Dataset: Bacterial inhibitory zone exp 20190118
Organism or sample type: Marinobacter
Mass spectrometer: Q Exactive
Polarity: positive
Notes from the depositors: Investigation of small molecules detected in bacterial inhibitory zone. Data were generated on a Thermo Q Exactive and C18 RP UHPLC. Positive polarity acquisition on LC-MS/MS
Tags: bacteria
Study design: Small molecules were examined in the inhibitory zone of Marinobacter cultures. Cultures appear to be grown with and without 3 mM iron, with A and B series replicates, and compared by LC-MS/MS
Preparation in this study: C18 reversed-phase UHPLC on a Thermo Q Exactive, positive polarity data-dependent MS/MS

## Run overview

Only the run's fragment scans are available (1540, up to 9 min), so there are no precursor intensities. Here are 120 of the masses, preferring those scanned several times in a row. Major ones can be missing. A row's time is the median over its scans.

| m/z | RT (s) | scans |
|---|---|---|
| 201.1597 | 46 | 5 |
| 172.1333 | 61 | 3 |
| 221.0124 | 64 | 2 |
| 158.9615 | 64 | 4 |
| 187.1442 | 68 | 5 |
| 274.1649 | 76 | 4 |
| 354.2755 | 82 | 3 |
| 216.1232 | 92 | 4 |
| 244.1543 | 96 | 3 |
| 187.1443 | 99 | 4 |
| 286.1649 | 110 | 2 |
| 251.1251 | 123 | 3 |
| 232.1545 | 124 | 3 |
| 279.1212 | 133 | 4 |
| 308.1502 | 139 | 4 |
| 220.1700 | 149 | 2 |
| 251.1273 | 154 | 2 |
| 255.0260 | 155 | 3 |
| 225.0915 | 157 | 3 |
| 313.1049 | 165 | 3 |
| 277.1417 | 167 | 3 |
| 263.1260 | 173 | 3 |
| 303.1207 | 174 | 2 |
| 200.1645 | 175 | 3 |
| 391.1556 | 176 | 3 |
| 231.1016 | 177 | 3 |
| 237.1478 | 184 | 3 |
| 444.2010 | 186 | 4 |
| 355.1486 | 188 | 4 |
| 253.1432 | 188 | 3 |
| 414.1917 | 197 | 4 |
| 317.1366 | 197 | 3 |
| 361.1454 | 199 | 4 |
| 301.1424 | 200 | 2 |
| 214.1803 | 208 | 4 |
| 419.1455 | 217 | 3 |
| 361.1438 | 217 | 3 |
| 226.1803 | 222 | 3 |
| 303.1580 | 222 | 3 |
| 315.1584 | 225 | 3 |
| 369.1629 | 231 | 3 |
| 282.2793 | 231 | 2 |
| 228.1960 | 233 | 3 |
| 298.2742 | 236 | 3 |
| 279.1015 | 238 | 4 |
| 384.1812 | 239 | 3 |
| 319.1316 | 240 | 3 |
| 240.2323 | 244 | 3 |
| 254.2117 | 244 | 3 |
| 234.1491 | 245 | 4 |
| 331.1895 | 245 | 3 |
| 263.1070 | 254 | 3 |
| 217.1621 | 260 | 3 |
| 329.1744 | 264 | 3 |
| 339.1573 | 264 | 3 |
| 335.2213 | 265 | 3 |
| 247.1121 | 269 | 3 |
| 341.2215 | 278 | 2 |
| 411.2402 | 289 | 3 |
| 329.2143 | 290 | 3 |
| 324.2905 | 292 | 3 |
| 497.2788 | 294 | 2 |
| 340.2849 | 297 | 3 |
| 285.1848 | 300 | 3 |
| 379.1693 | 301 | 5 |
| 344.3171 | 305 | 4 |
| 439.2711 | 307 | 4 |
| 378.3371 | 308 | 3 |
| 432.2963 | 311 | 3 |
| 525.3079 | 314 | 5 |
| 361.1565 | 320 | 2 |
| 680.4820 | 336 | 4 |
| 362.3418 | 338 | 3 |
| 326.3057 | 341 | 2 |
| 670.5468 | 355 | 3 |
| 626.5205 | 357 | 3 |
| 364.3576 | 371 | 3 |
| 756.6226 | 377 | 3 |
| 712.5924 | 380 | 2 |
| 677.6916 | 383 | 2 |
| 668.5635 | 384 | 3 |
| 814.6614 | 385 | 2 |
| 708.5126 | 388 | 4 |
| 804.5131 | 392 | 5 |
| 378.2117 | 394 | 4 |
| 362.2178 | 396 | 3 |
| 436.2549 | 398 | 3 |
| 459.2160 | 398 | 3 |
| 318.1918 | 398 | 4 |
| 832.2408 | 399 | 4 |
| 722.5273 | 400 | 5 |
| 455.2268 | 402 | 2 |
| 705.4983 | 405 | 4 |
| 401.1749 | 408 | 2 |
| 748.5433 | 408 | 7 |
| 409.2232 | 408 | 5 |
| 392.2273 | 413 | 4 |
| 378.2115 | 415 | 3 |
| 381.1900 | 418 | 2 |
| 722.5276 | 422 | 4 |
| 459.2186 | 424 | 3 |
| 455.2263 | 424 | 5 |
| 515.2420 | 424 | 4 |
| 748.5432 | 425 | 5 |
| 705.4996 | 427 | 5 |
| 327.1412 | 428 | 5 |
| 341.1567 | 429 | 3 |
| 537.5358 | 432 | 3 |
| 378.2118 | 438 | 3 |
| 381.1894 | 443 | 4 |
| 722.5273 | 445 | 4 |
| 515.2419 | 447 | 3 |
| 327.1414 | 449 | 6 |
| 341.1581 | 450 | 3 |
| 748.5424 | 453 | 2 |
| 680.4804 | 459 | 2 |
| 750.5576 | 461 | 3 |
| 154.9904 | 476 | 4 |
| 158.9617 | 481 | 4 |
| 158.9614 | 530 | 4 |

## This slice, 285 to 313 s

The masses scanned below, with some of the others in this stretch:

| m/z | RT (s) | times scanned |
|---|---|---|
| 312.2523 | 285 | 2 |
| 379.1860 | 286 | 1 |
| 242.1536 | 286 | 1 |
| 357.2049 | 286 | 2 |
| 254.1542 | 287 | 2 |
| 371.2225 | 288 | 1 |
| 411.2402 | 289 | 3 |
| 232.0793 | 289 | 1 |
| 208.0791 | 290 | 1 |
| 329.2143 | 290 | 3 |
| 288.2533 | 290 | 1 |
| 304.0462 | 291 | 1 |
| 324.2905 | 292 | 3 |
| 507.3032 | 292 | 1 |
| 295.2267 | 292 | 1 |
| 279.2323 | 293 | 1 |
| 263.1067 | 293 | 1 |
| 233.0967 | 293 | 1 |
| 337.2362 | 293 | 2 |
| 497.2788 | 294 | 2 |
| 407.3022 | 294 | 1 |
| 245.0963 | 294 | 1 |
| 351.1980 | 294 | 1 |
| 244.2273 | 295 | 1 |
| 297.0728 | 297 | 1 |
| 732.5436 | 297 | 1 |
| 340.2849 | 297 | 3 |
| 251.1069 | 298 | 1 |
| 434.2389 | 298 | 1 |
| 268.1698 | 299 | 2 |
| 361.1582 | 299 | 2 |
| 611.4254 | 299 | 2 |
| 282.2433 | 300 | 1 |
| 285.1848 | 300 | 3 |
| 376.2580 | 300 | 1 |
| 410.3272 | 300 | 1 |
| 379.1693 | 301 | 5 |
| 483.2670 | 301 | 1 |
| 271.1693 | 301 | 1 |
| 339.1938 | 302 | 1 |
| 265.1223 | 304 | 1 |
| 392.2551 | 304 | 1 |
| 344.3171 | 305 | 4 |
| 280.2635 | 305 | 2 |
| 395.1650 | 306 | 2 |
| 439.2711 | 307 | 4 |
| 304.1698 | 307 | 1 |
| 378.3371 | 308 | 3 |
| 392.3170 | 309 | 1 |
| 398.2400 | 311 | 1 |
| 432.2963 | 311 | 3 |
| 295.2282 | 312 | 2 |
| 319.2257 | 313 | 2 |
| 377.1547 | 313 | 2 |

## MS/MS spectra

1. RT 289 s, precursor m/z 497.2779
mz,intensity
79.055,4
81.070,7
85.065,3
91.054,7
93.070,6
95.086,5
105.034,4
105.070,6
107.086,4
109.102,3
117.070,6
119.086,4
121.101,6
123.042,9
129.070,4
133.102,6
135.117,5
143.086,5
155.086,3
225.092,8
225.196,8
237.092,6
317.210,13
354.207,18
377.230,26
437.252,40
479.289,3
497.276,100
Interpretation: Small ions: 155.086 C12H11+, 143.086 C11H11+, 135.117 C10H15+, 133.102 C10H13+, 129.070 C10H9+, 119.086 C9H11+, 117.070 C9H9+, 109.102 C8H13+, 107.086 C8H11+, 105.070 C8H9+, 95.086 C7H11+, 93.070 C7H9+, 91.054 C7H7+, 81.070 C6H9+, 79.055 C6H7+. No confident formula. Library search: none.

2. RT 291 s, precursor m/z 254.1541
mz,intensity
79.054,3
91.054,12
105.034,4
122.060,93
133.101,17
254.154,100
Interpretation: Tentatively N-(2-methyl-1-phenylpropan-2-yl)benzamide, CC(C)(Cc1ccccc1)NC(=O)c1ccccc1 (C17H19NO, [M+H]+). Estimated probability 0.61.
Ranked candidates for C17H19NO [M+H]+:
  N-(2-methyl-1-phenylpropan-2-yl)benzamide, CC(C)(Cc1ccccc1)NC(=O)c1ccccc1: 0.61
  not listed: 0.39
Assigned peaks:
  91.054 C7H7+ loss of C10H13NO
  105.034 C7H5O+ loss of C10H15N
  122.060 C7H8NO+ loss of C10H12
  133.101 C10H13+ loss of C7H7NO
  254.154 C17H20NO+ (precursor)

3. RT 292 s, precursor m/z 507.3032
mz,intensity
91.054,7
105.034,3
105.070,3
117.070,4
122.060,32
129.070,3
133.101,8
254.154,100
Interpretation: Elutes with scan 2, and together they fit one molecule, C17H19NO, as [M+H]+ there and [2M+H]+ here. Without that clue: The ion at 254.154 would be the monomer if this is a proton-bound dimer. Small ions: 133.101 C10H13+, 91.054 C7H7+. No confident formula. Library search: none.

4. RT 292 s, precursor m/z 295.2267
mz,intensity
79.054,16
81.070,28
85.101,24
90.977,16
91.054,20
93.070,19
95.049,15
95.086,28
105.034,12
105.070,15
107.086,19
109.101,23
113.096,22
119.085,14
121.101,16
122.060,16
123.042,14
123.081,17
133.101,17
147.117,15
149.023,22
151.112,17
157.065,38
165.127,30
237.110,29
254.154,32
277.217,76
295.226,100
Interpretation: Ion formula C18H31O3+; adduct and structure open. Estimated probability 1.00.
Assigned peaks:
  79.054 C6H7+
  81.070 C6H9+
  85.101 C6H13+
  91.054 C7H7+
  93.070 C7H9+
  95.049 C6H7O+
  95.086 C7H11+
  105.034 C7H5O+
  105.070 C8H9+ loss of C10H22O3
  107.086 C8H11+ loss of C10H20O3
  109.101 C8H13+ loss of C10H18O3
  113.096 C7H13O+ loss of C11H18O2
  119.085 C9H11+ loss of C9H20O3
  121.101 C9H13+ loss of C9H18O3
  123.081 C8H11O+ loss of C10H20O2
  133.101 C10H13+ loss of C8H18O3
  147.117 C11H15+ loss of C7H16O3
  151.112 C10H15O+ loss of C8H16O2
  165.127 C11H17O+ loss of C7H14O2
  277.217 C18H29O2+ loss of H2O
  295.226 C18H31O3+ (precursor)

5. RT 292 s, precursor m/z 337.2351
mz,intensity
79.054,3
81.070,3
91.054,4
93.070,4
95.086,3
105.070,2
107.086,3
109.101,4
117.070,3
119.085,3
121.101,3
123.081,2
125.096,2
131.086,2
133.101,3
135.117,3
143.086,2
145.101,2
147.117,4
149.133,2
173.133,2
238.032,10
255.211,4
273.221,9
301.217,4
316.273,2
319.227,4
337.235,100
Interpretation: Tentative composition C20H33O4+. Another ion of the same compound would help confirm this. Estimated probability 0.73.
Assigned peaks:
  79.054 C6H7+
  81.070 C6H9+
  91.054 C7H7+
  93.070 C7H9+
  95.086 C7H11+
  105.070 C8H9+
  107.086 C8H11+
  109.101 C8H13+
  117.070 C9H9+
  119.085 C9H11+
  121.101 C9H13+
  123.081 C8H11O+
  125.096 C8H13O+
  131.086 C10H11+
  133.101 C10H13+
  135.117 C10H15+
  143.086 C11H11+
  145.101 C11H13+ loss of C9H20O4
  147.117 C11H15+ loss of C9H18O4
  149.133 C11H17+ loss of C9H16O4
  173.133 C13H17+ loss of C7H16O4
  255.211 C19H27+
  273.221 C19H29O+ loss of CH2O2 + H2O
  301.217 C20H29O2+ loss of 2 H2O
  319.227 C20H31O3+ loss of H2O
  337.235 C20H33O4+ (precursor)

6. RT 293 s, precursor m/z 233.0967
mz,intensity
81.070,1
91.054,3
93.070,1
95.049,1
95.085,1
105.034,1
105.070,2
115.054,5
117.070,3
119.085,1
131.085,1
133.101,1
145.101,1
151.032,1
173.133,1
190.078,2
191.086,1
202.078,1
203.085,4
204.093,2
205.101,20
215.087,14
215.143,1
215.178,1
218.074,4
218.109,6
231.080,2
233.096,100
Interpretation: Ion formula C17H13O+; adduct and structure open. Estimated probability 1.00.
Assigned peaks:
  91.054 C7H7+ loss of C10H6O
  115.054 C9H7+ loss of C8H6O
  117.070 C9H9+ loss of C8H4O
  191.086 C15H11+ loss of C2H2O
  203.085 C16H11+ loss of CH2O
  205.101 C16H13+ loss of CO
  215.087 C17H11+ loss of H2O
  233.096 C17H13O+ (precursor)

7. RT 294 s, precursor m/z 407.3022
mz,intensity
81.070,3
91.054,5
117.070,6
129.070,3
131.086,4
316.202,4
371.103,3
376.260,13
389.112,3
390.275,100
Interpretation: Tentative composition C22H39N4O3+. Estimated probability 0.81.
Assigned peaks:
  91.054 C7H7+
  117.070 C9H9+
  376.260 C21H34N3O3+ loss of CH5N
  390.275 C22H36N3O3+ loss of NH3

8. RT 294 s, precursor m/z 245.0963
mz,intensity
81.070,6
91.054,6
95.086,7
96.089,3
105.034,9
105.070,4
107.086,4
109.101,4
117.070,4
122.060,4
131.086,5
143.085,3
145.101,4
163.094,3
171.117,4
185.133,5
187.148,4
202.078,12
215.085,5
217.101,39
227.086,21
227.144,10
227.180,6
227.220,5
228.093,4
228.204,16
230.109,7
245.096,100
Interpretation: Tentative composition C18H13O+. Estimated probability 0.80.
Ranked candidates for C18H12O [M+H]+:
  tetraphen-1-ol, Oc1cccc2ccc3cc4ccccc4cc3c12: 0.13
  c1ccc2c(c1)OC1c3cccc4cccc(c34)C21: 0.09
  chrysen-6-ol, Oc1cc2c3ccccc3ccc2c2ccccc12: 0.08
  2-phenyldibenzofuran, c1ccc(-c2ccc3oc4ccccc4c3c2)cc1: 0.05
  not listed: 0.65
Assigned peaks:
  91.054 C7H7+ loss of C11H6O
  105.034 C7H5O+ loss of C11H8
  215.085 C17H11+ loss of CH2O
  217.101 C17H13+ loss of CO
  227.086 C18H11+ loss of H2O
  245.096 C18H13O+ (precursor)

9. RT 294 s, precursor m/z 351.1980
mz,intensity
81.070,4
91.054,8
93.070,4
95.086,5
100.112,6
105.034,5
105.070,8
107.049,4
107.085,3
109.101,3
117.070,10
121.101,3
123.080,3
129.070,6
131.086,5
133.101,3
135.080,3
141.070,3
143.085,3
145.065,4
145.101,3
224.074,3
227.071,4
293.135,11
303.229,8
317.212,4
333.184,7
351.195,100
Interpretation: Tentative composition C18H32NaO3S+. Another ion of the same compound would help confirm this. Estimated probability 0.62.
Assigned peaks:
  81.070 C6H9+
  91.054 C7H7+
  93.070 C7H9+
  95.086 C7H11+
  105.034 C7H5O+
  105.070 C8H9+
  107.049 C7H7O+
  107.085 C8H11+
  109.101 C8H13+
  117.070 C9H9+
  121.101 C9H13+
  123.080 C8H11O+
  129.070 C10H9+
  131.086 C10H11+
  133.101 C10H13+
  135.080 C9H11O+
  143.085 C11H11+
  145.065 C10H9O+
  145.101 C11H13+
  227.071 C9H16NaO3S+ loss of C9H16
  303.229 C18H32NaO2+ loss of OS
  317.212 C18H30NaO3+ loss of H2S
  333.184 C18H30NaO2S+ loss of H2O
  351.195 C18H32NaO3S+ (precursor)

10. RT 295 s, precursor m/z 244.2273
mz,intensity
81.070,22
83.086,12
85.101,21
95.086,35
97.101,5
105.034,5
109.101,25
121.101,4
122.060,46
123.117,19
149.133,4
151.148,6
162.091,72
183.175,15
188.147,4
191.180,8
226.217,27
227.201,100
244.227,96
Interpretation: [M+H]+ of C14H29NO2; a weak lead is N-lauroylethanolamine, CCCCCCCCCCCC(=O)NCCO or something close to it. Estimated probability 0.69.
Assigned peaks:
  81.070 C6H9+
  83.086 C6H11+ loss of C8H19NO2
  85.101 C6H13+ loss of C8H17NO2
  95.086 C7H11+
  97.101 C7H13+ loss of C7H17NO2
  109.101 C8H13+
  121.101 C9H13+
  123.117 C9H15+
  151.148 C11H19+
  183.175 C12H23O+ loss of C2H7NO
  191.180 C14H23+ loss of 2 H2O + NH3
  226.217 C14H28NO+ loss of H2O
  227.201 C14H27O2+ loss of NH3
  244.227 C14H30NO2+ (precursor)

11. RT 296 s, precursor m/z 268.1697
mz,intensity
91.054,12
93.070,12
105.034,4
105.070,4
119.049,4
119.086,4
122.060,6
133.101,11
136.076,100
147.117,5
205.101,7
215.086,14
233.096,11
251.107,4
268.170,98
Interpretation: Likely formula C18H21NO ([M+H]+, ion C18H22NO+). Estimated probability 0.97. Likely class: Benzene and substituted derivatives.
Assigned peaks:
  91.054 C7H7+ loss of C11H15NO
  93.070 C7H9+ loss of C11H13NO
  105.034 C7H5O+ loss of C11H17N
  119.049 C8H7O+ loss of C10H15N
  119.086 C9H11+ loss of C9H11NO
  122.060 C7H8NO+ loss of C11H14
  133.101 C10H13+ loss of C8H9NO
  136.076 C8H10NO+ loss of C10H12
  147.117 C11H15+ loss of C7H7NO
  205.101 C16H13+
  268.170 C18H22NO+ (precursor)

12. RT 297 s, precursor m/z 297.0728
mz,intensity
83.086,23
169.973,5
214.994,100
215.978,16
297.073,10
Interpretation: Tentatively N-cyclohexyl-1,3-benzothiazole-2-sulfonamide, O=S(=O)(NC1CCCCC1)c1nc2ccccc2s1 (C13H16N2O2S2, [M+H]+). Estimated probability 0.58.
Ranked candidates for C13H16N2O2S2 [M+H]+:
  N-cyclohexyl-1,3-benzothiazole-2-sulfonamide, O=S(=O)(NC1CCCCC1)c1nc2ccccc2s1: 0.58
  not listed: 0.42
Assigned peaks:
  83.086 C6H11+
  169.973 C6H4NOS2+ loss of C7H13NO
  214.994 C7H7N2O2S2+ loss of C6H10
  297.073 C13H17N2O2S2+ (precursor)

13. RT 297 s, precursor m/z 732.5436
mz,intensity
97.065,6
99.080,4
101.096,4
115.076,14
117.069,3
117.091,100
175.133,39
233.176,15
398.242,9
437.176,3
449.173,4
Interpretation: [M+NH4]+ of C36H74O13, probably PPG (12), CC(O)COC(C)COC(C)COC(C)COC(C)COC(C)COC(C)COC(C)COC(C)COC(C)COC(C)COC(C)CO. Estimated probability 0.88. Likely class: Organooxygen compounds.
Ranked candidates for C36H74O13 [M+NH4]+:
  PPG (12), CC(O)COC(C)COC(C)COC(C)COC(C)COC(C)COC(C)COC(C)COC(C)COC(C)COC(C)COC(C)CO: 0.88
  not listed: 0.12
Assigned peaks:
  97.065 C6H9O+
  115.076 C6H11O2+
  117.091 C6H13O2+
  175.133 C9H19O3+
  233.176 C12H25O4+
  398.242 C17H36NO9+

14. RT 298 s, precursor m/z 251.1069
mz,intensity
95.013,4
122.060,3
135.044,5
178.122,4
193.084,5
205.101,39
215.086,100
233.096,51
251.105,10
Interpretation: Ion formula C17H15O2+; adduct and structure open. Estimated probability 0.98.
Assigned peaks:
  135.044 C8H7O2+ loss of C9H8
  205.101 C16H13+ loss of CH2O2
  215.086 C17H11+ loss of 2 H2O
  233.096 C17H13O+ loss of H2O
  251.105 C17H15O2+ (precursor)

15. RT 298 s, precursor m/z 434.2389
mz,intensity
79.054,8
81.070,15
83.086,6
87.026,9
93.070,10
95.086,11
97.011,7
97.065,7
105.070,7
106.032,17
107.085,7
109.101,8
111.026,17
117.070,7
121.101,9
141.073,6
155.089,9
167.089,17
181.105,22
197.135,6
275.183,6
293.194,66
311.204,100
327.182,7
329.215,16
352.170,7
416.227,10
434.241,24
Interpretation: Likely formula C21H39NO4S2 ([M+H]+, ion C21H40NO4S2+). This scan alone may not settle the call. Estimated probability 0.76.
Assigned peaks:
  79.054 C6H7+
  81.070 C6H9+
  83.086 C6H11+
  87.026 C4H7S+
  93.070 C7H9+
  95.086 C7H11+
  97.011 C5H5S+
  97.065 C6H9O+
  105.070 C8H9+
  106.032 C3H8NOS+
  107.085 C8H11+
  109.101 C8H13+
  111.026 C6H7S+
  117.070 C9H9+
  121.101 C9H13+
  141.073 C8H13S+
  155.089 C9H15S+
  167.089 C10H15S+
  181.105 C11H17S+
  197.135 C12H21S+
  275.183 C18H27S+
  293.194 C18H29OS+
  311.204 C18H31O2S+ loss of C3H9NO2S
  327.182 C18H31OS2+ loss of C3H9NO3
  329.215 C18H33O3S+ loss of C3H7NOS
  416.227 C21H38NO3S2+ loss of H2O
  434.241 C21H40NO4S2+ (precursor)

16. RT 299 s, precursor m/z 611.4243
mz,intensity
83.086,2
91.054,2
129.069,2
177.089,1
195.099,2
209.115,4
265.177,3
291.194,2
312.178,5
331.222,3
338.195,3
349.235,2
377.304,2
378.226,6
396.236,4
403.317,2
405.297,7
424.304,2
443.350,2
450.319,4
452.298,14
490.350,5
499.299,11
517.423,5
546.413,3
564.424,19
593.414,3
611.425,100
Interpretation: Precursor loses H2O to 593.414. Small ions: 91.054 C7H7+, 83.086 C6H11+. Formula candidates: C33H59N2O8+ 0.21. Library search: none.

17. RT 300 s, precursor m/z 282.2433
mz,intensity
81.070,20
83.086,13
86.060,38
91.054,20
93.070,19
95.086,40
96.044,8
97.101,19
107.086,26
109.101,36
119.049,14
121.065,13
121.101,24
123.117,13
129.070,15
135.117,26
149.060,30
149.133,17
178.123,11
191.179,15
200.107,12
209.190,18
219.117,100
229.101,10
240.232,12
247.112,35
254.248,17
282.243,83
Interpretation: Ion formula C17H32NO2+; adduct and structure open. Estimated probability 0.99.
Assigned peaks:
  81.070 C6H9+
  83.086 C6H11+ loss of C11H21NO2
  86.060 C4H8NO+ loss of C13H24O
  91.054 C7H7+
  93.070 C7H9+ loss of C10H23NO2
  95.086 C7H11+ loss of C10H21NO2
  96.044 C5H6NO+ loss of C12H26O
  97.101 C7H13+ loss of C10H19NO2
  107.086 C8H11+ loss of C9H21NO2
  109.101 C8H13+ loss of C9H19NO2
  119.049 C8H7O+
  121.065 C8H9O+
  121.101 C9H13+ loss of C8H19NO2
  123.117 C9H15+ loss of C8H17NO2
  129.070 C10H9+
  135.117 C10H15+ loss of C7H17NO2
  149.133 C11H17+ loss of C6H15NO2
  191.179 C14H23+ loss of C3H9NO2
  209.190 C14H25O+ loss of C3H7NO
  240.232 C15H30NO+ loss of C2H2O
  254.248 C16H32NO+ loss of CO
  282.243 C17H32NO2+ (precursor)

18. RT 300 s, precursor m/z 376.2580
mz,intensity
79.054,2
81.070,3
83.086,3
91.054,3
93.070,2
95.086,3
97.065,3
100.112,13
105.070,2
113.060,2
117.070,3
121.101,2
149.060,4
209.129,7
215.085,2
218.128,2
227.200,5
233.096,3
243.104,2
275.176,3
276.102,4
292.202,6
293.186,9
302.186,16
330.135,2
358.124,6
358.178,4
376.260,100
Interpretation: Likely formula C21H33N3O3 ([M+H]+, ion C21H34N3O3+). This scan alone may not settle the call. Estimated probability 0.86.
Ranked candidates for C21H33N3O3 [M+H]+:
  CC(C)(C)C(=O)Nc1cc(NC(=O)C(C)(C)C)cc(NC(=O)C(C)(C)C)c1: 0.15
  not listed: 0.85
Assigned peaks:
  79.054 C6H7+
  81.070 C6H9+
  83.086 C6H11+
  91.054 C7H7+
  93.070 C7H9+
  95.086 C7H11+
  97.065 C6H9O+
  100.112 C6H14N+
  105.070 C8H9+
  113.060 C6H9O2+
  117.070 C9H9+
  121.101 C9H13+
  149.060 C9H9O2+
  209.129 C11H17N2O2+ loss of C10H17NO
  218.128 C12H16N3O+ loss of C9H18O2
  227.200 C14H27O2+ loss of C7H7N3O
  275.176 C16H23N2O2+ loss of C5H11NO
  292.202 C16H26N3O2+ loss of C5H8O
  293.186 C16H25N2O3+ loss of C5H9N
  302.186 C17H24N3O2+ loss of C4H10O
  376.260 C21H34N3O3+ (precursor)

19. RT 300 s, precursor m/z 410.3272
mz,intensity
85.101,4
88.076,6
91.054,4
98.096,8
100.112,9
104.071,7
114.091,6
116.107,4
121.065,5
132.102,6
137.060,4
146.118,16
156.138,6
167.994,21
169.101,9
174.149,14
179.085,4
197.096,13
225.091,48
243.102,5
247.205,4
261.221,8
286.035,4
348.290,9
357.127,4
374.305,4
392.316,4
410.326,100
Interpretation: Tentative composition C24H44NO4+. Estimated probability 0.84.
Assigned peaks:
  85.101 C6H13+
  88.076 C4H10NO+
  91.054 C7H7+
  98.096 C6H12N+
  100.112 C6H14N+
  104.071 C4H10NO2+
  114.091 C6H12NO+
  116.107 C6H14NO+
  121.065 C8H9O+
  132.102 C6H14NO2+
  137.060 C8H9O2+
  146.118 C7H16NO2+
  156.138 C9H18NO+
  169.101 C13H13+
  174.149 C9H20NO2+
  179.085 C14H11+
  197.096 C14H13O+
  247.205 C17H27O+ loss of C7H17NO3
  261.221 C18H29O+ loss of C6H15NO3
  348.290 C22H38NO2+ loss of C2H6O2
  374.305 C24H40NO2+ loss of 2 H2O
  392.316 C24H42NO3+ loss of H2O
  410.326 C24H44NO4+ (precursor)

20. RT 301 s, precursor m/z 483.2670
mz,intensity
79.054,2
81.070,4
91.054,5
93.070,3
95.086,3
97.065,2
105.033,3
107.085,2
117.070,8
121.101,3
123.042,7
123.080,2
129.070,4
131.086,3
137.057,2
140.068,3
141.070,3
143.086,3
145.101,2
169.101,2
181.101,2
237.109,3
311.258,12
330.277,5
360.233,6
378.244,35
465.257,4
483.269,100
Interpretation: Precursor loses H2O to 465.257. Small ions: 143.086 C11H11+, 131.086 C10H11+, 129.070 C10H9+, 121.101 C9H13+, 107.085 C8H11+, 95.086 C7H11+, 93.070 C7H9+, 91.054 C7H7+, 81.070 C6H9+, 79.054 C6H7+. No confident formula. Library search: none.

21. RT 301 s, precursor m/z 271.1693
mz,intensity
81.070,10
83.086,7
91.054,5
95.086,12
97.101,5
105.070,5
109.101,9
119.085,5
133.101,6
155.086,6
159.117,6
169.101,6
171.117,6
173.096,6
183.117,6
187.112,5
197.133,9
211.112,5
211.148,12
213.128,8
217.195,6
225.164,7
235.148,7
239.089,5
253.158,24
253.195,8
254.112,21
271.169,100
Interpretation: Ion formula C18H23O2+; adduct and structure open. This scan alone may not settle the call. Estimated probability 0.94.
Assigned peaks:
  81.070 C6H9+ loss of C12H14O2
  83.086 C6H11+ loss of C12H12O2
  91.054 C7H7+ loss of C11H16O2
  95.086 C7H11+ loss of C11H12O2
  97.101 C7H13+ loss of C11H10O2
  105.070 C8H9+ loss of C10H14O2
  109.101 C8H13+ loss of C10H10O2
  119.085 C9H11+ loss of C9H12O2
  133.101 C10H13+ loss of C8H10O2
  155.086 C12H11+ loss of C6H12O2
  159.117 C12H15+ loss of C6H8O2
  169.101 C13H13+ loss of C5H10O2
  171.117 C13H15+ loss of C5H8O2
  173.096 C12H13O+ loss of C6H10O
  183.117 C14H15+ loss of C4H8O2
  187.112 C13H15O+ loss of C5H8O
  197.133 C15H17+ loss of C3H6O2
  211.112 C15H15O+ loss of C3H8O
  211.148 C16H19+ loss of C2H4O2
  213.128 C15H17O+ loss of C3H6O
  225.164 C17H21+ loss of CH2O2
  235.148 C18H19+ loss of 2 H2O
  253.158 C18H21O+ loss of H2O
  271.169 C18H23O2+ (precursor)

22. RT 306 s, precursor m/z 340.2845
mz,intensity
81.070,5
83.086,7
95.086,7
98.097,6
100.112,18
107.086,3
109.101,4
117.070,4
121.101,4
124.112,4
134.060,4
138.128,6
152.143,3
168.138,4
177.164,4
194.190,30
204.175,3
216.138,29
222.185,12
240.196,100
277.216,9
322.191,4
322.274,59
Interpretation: Likely formula C20H37NO3 ([M+H]+, ion C20H38NO3+). Estimated probability 0.97.
Assigned peaks:
  81.070 C6H9+
  83.086 C6H11+
  95.086 C7H11+
  98.097 C6H12N+
  100.112 C6H14N+
  117.070 C9H9+
  121.101 C9H13+
  138.128 C9H16N+
  168.138 C10H18NO+ loss of C10H20O2
  194.190 C13H24N+ loss of C7H14O3
  222.185 C14H24NO+ loss of C6H14O2
  240.196 C14H26NO2+ loss of C6H12O
  277.216 C18H29O2+
  322.274 C20H36NO2+ loss of H2O

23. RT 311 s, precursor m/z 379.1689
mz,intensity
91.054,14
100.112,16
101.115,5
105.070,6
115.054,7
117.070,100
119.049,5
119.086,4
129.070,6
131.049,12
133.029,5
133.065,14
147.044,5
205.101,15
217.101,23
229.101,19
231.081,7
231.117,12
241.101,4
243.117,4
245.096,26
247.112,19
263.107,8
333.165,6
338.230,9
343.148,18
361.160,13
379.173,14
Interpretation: Tentative composition C27H23O2+. Another ion of the same compound would help confirm this. Estimated probability 0.70.
Assigned peaks:
  91.054 C7H7+
  105.070 C8H9+
  115.054 C9H7+
  117.070 C9H9+
  119.049 C8H7O+
  119.086 C9H11+
  129.070 C10H9+
  131.049 C9H7O+
  133.029 C8H5O2+
  133.065 C9H9O+
  147.044 C9H7O2+
  205.101 C16H13+ loss of C11H10O2
  217.101 C17H13+ loss of C10H10O2
  229.101 C18H13+ loss of C9H10O2
  231.081 C17H11O+ loss of C10H12O
  231.117 C18H15+ loss of C9H8O2
  241.101 C19H13+ loss of C8H10O2
  243.117 C19H15+ loss of C8H8O2
  245.096 C18H13O+ loss of C9H10O
  247.112 C18H15O+ loss of C9H8O
  263.107 C18H15O2+ loss of C9H8
  333.165 C26H21+ loss of CH2O2
  343.148 C27H19+ loss of 2 H2O
  361.160 C27H21O+ loss of H2O
  379.173 C27H23O2+ (precursor)

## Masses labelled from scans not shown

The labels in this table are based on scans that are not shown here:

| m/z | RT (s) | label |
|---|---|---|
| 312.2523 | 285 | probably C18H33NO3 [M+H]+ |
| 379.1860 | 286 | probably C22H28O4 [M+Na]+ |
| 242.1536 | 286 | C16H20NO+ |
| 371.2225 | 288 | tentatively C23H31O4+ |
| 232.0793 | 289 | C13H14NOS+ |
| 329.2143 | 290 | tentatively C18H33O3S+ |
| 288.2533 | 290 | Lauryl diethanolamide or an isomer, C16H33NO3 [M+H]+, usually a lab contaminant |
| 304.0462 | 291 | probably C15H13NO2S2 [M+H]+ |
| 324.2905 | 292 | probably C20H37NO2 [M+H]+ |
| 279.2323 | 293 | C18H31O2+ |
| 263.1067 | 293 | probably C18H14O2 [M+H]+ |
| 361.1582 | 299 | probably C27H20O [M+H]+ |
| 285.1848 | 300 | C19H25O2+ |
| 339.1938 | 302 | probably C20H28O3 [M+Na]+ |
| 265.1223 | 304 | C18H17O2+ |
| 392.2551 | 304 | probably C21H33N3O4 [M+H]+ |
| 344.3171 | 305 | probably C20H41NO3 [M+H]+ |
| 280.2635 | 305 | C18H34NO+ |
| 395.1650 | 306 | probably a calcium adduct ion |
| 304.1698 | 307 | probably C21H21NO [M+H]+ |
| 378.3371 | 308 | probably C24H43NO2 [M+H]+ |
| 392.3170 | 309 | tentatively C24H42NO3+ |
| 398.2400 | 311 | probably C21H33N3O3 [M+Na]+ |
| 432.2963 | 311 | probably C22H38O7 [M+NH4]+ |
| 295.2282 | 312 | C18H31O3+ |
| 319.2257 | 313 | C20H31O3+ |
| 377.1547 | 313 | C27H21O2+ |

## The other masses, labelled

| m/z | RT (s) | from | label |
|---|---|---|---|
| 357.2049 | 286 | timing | probably [M+H]+ of the molecule that gives 379.1860 (C22H28O4) |
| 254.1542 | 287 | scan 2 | tentatively N-(2-methyl-1-phenylpropan-2-yl)benzamide, C17H19NO [M+H]+ |
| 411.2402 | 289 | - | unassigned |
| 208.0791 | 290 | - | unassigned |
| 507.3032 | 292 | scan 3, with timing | probably [2M+H]+ of the molecule that gives 254.1542 (tentatively N-(2-methyl-1-phenylpropan-2-yl)benzamide) |
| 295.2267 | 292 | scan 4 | C18H31O3+ |
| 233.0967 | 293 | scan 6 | C17H13O+ |
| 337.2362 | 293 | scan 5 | tentatively C20H33O4+ |
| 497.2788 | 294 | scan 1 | unassigned |
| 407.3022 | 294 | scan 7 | tentatively C22H39N4O3+ |
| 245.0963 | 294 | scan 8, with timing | probably [M+H-H2O]+ of the molecule that gives 263.1067 (C18H14O2) |
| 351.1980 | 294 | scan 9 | tentatively C18H32NaO3S+ |
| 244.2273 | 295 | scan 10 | tentatively N-lauroylethanolamine or an isomer, C14H29NO2 [M+H]+ |
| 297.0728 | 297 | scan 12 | tentatively N-cyclohexyl-1,3-benzothiazole-2-sulfonamide, C13H16N2O2S2 [M+H]+, usually a lab contaminant |
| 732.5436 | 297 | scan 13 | likely PPG (12), C36H74O13 [M+NH4]+, usually a lab contaminant |
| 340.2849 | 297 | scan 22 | probably C20H37NO3 [M+H]+ |
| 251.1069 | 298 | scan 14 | C17H15O2+ |
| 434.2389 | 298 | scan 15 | probably C21H39NO4S2 [M+H]+ |
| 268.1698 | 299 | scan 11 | probably C18H21NO [M+H]+ |
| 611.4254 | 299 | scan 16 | unassigned |
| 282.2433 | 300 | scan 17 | C17H32NO2+ |
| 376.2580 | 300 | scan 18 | probably C21H33N3O3 [M+H]+ |
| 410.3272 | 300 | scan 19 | tentatively C24H44NO4+ |
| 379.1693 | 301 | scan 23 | tentatively C27H23O2+ |
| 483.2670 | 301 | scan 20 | unassigned |
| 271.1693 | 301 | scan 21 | probably C18H23O2+ |
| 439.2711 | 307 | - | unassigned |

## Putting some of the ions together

- At 286 s, 2 masses probably come from one molecule, C22H28O4: 379.1860 [M+Na]+ and 357.2049 [M+H]+.
- At 287 s, 2 masses probably come from one molecule, tentatively N-(2-methyl-1-phenylpropan-2-yl)benzamide (C17H19NO): 254.1542 [M+H]+ and 507.3032 [2M+H]+.
- At 293 s, 2 masses probably come from one molecule, C18H14O2: 263.1067 [M+H]+ and 245.0963 [M+H-H2O]+.